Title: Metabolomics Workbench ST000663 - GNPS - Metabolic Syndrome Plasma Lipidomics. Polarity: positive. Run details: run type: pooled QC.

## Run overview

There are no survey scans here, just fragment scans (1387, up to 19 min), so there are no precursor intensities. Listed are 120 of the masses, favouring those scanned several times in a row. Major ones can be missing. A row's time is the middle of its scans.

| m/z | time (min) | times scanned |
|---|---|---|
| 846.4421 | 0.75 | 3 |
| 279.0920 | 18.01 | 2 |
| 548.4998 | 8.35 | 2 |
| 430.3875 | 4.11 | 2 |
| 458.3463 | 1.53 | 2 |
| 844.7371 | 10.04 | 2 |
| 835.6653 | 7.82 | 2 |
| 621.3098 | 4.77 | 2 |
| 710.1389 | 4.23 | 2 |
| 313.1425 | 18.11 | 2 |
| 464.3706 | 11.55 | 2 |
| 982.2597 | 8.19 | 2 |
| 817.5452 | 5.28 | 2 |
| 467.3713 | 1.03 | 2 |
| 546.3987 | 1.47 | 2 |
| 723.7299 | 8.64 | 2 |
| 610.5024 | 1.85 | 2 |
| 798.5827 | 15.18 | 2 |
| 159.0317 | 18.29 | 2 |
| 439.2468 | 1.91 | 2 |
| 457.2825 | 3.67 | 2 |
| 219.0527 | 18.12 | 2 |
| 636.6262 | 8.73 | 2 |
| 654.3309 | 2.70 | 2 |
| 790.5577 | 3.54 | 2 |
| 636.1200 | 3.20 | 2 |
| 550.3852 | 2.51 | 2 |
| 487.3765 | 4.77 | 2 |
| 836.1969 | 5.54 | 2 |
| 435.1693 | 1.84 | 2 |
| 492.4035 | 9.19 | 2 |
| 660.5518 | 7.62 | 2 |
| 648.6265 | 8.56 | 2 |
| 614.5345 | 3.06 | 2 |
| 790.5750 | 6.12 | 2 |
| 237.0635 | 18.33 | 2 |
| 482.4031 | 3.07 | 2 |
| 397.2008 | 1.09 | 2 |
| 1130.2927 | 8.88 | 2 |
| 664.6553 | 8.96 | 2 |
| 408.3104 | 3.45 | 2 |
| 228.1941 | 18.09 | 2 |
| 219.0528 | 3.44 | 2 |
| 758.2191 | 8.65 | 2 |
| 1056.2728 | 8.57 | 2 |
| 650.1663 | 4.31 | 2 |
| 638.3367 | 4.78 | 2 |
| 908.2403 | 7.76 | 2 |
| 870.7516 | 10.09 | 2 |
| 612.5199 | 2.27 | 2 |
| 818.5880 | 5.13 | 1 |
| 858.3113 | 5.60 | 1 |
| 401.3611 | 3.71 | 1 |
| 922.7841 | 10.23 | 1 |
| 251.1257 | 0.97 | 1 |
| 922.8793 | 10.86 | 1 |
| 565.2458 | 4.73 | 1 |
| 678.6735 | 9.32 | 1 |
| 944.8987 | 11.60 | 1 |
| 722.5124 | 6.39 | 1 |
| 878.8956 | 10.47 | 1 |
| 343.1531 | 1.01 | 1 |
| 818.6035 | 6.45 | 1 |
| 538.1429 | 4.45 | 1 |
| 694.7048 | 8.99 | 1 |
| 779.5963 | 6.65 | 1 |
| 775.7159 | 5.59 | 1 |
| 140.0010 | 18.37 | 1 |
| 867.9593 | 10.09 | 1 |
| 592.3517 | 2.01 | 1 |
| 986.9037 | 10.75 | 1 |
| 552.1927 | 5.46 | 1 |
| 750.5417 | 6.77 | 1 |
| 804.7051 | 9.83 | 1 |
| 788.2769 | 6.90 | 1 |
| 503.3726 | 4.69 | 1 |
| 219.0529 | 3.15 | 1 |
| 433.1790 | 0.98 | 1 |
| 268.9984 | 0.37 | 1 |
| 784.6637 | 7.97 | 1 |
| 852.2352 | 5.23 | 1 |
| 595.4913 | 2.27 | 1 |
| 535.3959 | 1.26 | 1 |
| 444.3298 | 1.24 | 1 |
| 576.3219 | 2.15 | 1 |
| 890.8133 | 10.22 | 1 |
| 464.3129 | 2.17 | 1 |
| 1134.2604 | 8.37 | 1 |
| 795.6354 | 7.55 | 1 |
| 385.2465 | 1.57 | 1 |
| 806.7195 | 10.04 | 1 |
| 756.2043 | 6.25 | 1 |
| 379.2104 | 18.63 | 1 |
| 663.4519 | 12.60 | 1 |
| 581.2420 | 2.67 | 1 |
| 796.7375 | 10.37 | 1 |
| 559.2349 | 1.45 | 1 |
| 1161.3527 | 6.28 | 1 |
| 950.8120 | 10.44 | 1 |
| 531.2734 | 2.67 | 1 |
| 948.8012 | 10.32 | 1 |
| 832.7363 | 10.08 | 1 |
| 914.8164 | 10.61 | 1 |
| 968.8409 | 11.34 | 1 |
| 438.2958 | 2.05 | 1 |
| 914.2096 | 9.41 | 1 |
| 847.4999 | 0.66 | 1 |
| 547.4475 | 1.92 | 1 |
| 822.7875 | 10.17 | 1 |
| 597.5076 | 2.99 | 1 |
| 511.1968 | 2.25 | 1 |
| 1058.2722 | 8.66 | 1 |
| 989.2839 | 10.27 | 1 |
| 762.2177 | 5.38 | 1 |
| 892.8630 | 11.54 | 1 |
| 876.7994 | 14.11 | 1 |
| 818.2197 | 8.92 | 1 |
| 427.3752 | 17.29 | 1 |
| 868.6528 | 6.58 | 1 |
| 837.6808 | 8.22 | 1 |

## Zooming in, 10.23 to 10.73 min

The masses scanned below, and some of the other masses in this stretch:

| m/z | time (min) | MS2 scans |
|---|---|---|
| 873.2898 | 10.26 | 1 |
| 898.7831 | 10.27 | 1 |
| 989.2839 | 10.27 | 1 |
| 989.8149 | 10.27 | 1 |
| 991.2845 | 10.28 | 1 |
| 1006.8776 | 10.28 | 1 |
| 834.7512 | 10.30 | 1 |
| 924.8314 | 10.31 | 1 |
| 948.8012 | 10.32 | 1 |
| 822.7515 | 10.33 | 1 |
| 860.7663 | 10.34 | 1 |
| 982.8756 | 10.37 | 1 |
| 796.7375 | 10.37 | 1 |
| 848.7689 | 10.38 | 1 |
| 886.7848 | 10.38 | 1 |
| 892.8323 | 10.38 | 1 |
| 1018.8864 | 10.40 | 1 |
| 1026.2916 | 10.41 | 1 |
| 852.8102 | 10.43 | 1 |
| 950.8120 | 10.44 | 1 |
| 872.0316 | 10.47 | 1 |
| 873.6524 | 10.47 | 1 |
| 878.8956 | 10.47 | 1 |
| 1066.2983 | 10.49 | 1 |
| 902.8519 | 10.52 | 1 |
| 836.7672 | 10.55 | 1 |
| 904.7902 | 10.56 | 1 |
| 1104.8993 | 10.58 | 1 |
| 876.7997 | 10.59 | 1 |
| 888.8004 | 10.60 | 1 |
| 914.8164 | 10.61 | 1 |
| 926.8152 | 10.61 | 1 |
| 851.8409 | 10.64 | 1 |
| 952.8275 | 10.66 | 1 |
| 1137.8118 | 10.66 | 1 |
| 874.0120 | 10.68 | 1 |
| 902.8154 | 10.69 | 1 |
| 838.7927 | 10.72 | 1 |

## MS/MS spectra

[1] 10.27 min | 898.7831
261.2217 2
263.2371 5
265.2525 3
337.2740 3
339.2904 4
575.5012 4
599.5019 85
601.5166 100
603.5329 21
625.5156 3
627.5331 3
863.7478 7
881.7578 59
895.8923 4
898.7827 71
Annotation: triacylglycerol; TG 54:5; C57H100O6; [M+NH4]+.
Peaks: 898.7827 C57H104NO6+ (precursor); 881.7578 C57H101O6+ (loss of NH3); 863.7478 C57H99O5+ (loss of H2O + NH3); 603.5329 C39H71O4+; 601.5166 C39H69O4+; 599.5019 C39H67O4+; 575.5012 C37H67O4+; 263.2371 C18H31O+

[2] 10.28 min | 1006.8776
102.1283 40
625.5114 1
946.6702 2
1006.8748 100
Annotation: Ion formula C65H116NO6+; adduct and structure open.
Peaks: 1006.8748 C65H116NO6+ (precursor); 102.1283 C6H16N+

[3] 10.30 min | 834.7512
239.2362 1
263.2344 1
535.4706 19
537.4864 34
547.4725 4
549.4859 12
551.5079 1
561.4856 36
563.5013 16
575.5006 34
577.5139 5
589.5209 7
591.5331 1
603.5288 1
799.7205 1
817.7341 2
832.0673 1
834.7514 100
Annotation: Level 3: TG 49:2 | C52H96O6 | [M+NH4]+.
Peaks: 834.7514 C52H100NO6+ (precursor); 589.5209 C38H69O4+; 575.5006 C37H67O4+; 563.5013 C36H67O4+; 561.4856 C36H65O4+; 549.4859 C35H65O4+; 547.4725 C35H63O4+; 537.4864 C34H65O4+; 535.4706 C34H63O4+

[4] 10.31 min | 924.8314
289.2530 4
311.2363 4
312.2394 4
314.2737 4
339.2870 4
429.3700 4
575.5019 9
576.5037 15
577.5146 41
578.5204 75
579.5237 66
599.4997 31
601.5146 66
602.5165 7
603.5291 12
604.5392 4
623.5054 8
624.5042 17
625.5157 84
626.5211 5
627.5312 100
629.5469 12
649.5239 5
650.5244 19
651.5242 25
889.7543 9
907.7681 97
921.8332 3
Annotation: Best ion formula, uncertain: C60H110NO5+. Another ion of the same compound would help confirm this.
Peaks: 629.5469 C41H73O4+; 627.5312 C41H71O4+; 625.5157 C41H69O4+; 601.5146 C39H69O4+; 599.4997 C39H67O4+; 575.5019 C37H67O4+; 339.2870 C21H39O3+; 311.2363 C22H31O+; 289.2530 C20H33O+

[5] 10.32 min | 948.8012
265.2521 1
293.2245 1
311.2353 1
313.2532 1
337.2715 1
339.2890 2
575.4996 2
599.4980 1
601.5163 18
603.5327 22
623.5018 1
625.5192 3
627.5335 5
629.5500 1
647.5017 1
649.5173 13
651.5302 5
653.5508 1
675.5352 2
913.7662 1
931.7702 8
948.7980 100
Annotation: triacylglycerol; TG 58:8; C61H102O6; [M+NH4]+.
Peaks: 948.7980 C61H106NO6+ (precursor); 931.7702 C61H103O6+ (loss of NH3); 675.5352 C45H71O4+; 651.5302 C43H71O4+; 649.5173 C43H69O4+; 627.5335 C41H71O4+; 625.5192 C41H69O4+; 603.5327 C39H71O4+; 601.5163 C39H69O4+; 575.4996 C37H67O4+; 339.2890 C21H39O3+; 313.2532 C22H33O+; 311.2353 C22H31O+

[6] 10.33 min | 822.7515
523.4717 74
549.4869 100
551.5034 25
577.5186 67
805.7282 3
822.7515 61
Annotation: Lipid: TG 48:1 (C51H96O6, [M+NH4]+).
Peaks: 822.7515 C51H100NO6+ (precursor); 577.5186 C37H69O4+; 551.5034 C35H67O4+; 549.4869 C35H65O4+; 523.4717 C33H63O4+

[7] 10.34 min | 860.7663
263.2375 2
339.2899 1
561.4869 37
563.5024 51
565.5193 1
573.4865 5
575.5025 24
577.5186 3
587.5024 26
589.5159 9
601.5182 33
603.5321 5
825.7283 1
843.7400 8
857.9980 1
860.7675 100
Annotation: triacylglycerol; TG 51:3; C54H98O6; [M+NH4]+. Only the total of carbons and double bonds is known.
Peaks: 860.7675 C54H102NO6+ (precursor); 843.7400 C54H99O6+ (loss of NH3); 603.5321 C39H71O4+; 601.5182 C39H69O4+; 589.5159 C38H69O4+; 587.5024 C38H67O4+; 577.5186 C37H69O4+; 575.5025 C37H67O4+; 573.4865 C37H65O4+; 563.5024 C36H67O4+; 561.4869 C36H65O4+

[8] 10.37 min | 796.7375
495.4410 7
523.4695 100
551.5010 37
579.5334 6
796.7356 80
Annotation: Lipid: TG 46:0 (C49H94O6, [M+NH4]+).
Peaks: 796.7356 C49H98NO6+ (precursor); 579.5334 C37H71O4+; 551.5010 C35H67O4+; 523.4695 C33H63O4+; 495.4410 C31H59O4+

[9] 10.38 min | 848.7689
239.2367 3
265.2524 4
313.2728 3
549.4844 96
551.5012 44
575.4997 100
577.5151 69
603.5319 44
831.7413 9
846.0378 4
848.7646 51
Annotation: [M+NH4]+ of TG 50:2, C53H98O6 (rule-based lipid annotation).
Peaks: 848.7646 C53H102NO6+ (precursor); 831.7413 C53H99O6+ (loss of NH3); 603.5319 C39H71O4+; 577.5151 C37H69O4+; 575.4997 C37H67O4+; 551.5012 C35H67O4+; 549.4844 C35H65O4+

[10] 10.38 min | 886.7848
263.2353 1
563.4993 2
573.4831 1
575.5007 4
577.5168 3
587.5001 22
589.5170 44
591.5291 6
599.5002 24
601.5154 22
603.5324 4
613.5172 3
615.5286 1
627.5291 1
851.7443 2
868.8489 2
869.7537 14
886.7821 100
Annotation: Level 3: TG 53:4 | C56H100O6 | [M+NH4]+.
Peaks: 886.7821 C56H104NO6+ (precursor); 869.7537 C56H101O6+ (loss of NH3); 613.5172 C40H69O4+; 603.5324 C39H71O4+; 601.5154 C39H69O4+; 599.5002 C39H67O4+; 589.5170 C38H69O4+; 587.5001 C38H67O4+; 577.5168 C37H69O4+; 575.5007 C37H67O4+; 563.4993 C36H67O4+

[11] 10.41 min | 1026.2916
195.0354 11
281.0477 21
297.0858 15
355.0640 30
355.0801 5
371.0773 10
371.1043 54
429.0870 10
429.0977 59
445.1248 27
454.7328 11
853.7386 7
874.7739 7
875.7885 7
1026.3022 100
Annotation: Reads as siloxane background ion. This scan alone may not settle the call.

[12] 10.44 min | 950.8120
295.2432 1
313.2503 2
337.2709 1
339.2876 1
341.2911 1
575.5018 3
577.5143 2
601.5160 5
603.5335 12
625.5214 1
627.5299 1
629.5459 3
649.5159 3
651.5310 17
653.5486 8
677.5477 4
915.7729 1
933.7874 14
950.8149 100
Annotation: [M+NH4]+ of TG 58:7, C61H104O6 (rule-based lipid annotation).
Peaks: 950.8149 C61H108NO6+ (precursor); 933.7874 C61H105O6+ (loss of NH3); 677.5477 C45H73O4+; 653.5486 C43H73O4+; 651.5310 C43H71O4+; 649.5159 C43H69O4+; 629.5459 C41H73O4+; 625.5214 C41H69O4+; 603.5335 C39H71O4+; 601.5160 C39H69O4+; 575.5018 C37H67O4+; 339.2876 C21H39O3+; 313.2503 C22H33O+

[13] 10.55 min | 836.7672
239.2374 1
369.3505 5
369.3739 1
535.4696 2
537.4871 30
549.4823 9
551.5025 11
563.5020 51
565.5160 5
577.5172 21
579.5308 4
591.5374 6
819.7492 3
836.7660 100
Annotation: triacylglycerol; TG 49:1; C52H98O6; [M+NH4]+.
Peaks: 836.7660 C52H102NO6+ (precursor); 591.5374 C38H71O4+; 579.5308 C37H71O4+; 577.5172 C37H69O4+; 565.5160 C36H69O4+; 563.5020 C36H67O4+; 551.5025 C35H67O4+; 537.4871 C34H65O4+; 369.3505 C27H45+

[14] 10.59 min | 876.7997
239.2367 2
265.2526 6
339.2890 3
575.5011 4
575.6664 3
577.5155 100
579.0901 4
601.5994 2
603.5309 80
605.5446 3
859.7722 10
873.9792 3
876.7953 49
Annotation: Lipid: TG 52:2 (C55H102O6, [M+NH4]+).
Peaks: 876.7953 C55H106NO6+ (precursor); 859.7722 C55H103O6+ (loss of NH3); 603.5309 C39H71O4+; 577.5155 C37H69O4+; 265.2526 C18H33O+

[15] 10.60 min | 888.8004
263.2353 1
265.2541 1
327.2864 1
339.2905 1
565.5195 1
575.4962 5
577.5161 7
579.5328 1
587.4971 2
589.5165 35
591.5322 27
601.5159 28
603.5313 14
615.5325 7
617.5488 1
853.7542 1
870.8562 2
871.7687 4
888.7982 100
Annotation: Level 3: TG 53:3 | C56H102O6 | [M+NH4]+.
Peaks: 888.7982 C56H106NO6+ (precursor); 871.7687 C56H103O6+ (loss of NH3); 615.5325 C40H71O4+; 603.5313 C39H71O4+; 601.5159 C39H69O4+; 591.5322 C38H71O4+; 589.5165 C38H69O4+; 577.5161 C37H69O4+

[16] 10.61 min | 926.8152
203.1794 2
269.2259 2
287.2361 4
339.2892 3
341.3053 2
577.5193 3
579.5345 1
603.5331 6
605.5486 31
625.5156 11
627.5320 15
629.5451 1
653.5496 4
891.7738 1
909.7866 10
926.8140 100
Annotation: [M+NH4]+ of TG 56:5, C59H104O6 (rule-based lipid annotation).
Peaks: 926.8140 C59H108NO6+ (precursor); 909.7866 C59H105O6+ (loss of NH3); 653.5496 C43H73O4+; 627.5320 C41H71O4+; 625.5156 C41H69O4+; 605.5486 C39H73O4+; 603.5331 C39H71O4+; 577.5193 C37H69O4+; 341.3053 C21H41O3+; 339.2892 C21H39O3+; 287.2361 C20H31O+; 269.2259 C20H29+; 203.1794 C15H23+

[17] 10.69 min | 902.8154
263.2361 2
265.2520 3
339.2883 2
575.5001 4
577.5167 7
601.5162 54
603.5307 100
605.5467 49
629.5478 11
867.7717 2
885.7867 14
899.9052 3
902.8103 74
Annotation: Lipid: TG 54:3 (C57H104O6, [M+NH4]+).
Peaks: 902.8103 C57H108NO6+ (precursor); 885.7867 C57H105O6+ (loss of NH3); 629.5478 C41H73O4+; 605.5467 C39H73O4+; 603.5307 C39H71O4+; 601.5162 C39H69O4+; 577.5167 C37H69O4+; 575.5001 C37H67O4+

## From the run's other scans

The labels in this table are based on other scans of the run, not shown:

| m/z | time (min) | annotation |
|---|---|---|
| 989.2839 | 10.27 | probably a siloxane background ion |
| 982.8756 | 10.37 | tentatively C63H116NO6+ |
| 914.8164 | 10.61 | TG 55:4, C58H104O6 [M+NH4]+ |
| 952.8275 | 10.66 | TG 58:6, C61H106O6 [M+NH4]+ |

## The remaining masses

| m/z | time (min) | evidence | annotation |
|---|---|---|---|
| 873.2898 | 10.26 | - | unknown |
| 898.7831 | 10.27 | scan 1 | TG 54:5, C57H100O6 [M+NH4]+ |
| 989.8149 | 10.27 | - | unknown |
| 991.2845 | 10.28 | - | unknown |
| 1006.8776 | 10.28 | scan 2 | C65H116NO6+ |
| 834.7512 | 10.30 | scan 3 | TG 49:2, C52H96O6 [M+NH4]+ |
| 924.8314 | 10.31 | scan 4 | tentatively C60H110NO5+ |
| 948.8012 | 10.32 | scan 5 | TG 58:8, C61H102O6 [M+NH4]+ |
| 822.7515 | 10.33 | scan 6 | TG 48:1, C51H96O6 [M+NH4]+ |
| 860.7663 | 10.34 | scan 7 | TG 51:3, C54H98O6 [M+NH4]+ |
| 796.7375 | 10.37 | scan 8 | TG 46:0, C49H94O6 [M+NH4]+ |
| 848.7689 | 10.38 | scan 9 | TG 50:2, C53H98O6 [M+NH4]+ |
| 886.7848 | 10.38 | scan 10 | TG 53:4, C56H100O6 [M+NH4]+ |
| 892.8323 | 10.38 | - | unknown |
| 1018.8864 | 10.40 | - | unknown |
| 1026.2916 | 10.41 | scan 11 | probably a siloxane background ion |
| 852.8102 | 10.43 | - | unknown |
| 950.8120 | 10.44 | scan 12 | TG 58:7, C61H104O6 [M+NH4]+ |
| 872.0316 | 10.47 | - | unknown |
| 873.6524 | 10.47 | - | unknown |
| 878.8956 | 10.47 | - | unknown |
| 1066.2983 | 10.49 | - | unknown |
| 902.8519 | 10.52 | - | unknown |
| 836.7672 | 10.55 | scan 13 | TG 49:1, C52H98O6 [M+NH4]+ |
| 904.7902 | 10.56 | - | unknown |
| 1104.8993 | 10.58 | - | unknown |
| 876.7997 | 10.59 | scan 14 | TG 52:2, C55H102O6 [M+NH4]+ |
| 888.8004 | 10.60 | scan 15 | TG 53:3, C56H102O6 [M+NH4]+ |
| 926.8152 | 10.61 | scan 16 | TG 56:5, C59H104O6 [M+NH4]+ |
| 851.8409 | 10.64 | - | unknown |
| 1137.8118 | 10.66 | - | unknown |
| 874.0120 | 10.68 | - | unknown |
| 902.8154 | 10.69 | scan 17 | TG 54:3, C57H104O6 [M+NH4]+ |
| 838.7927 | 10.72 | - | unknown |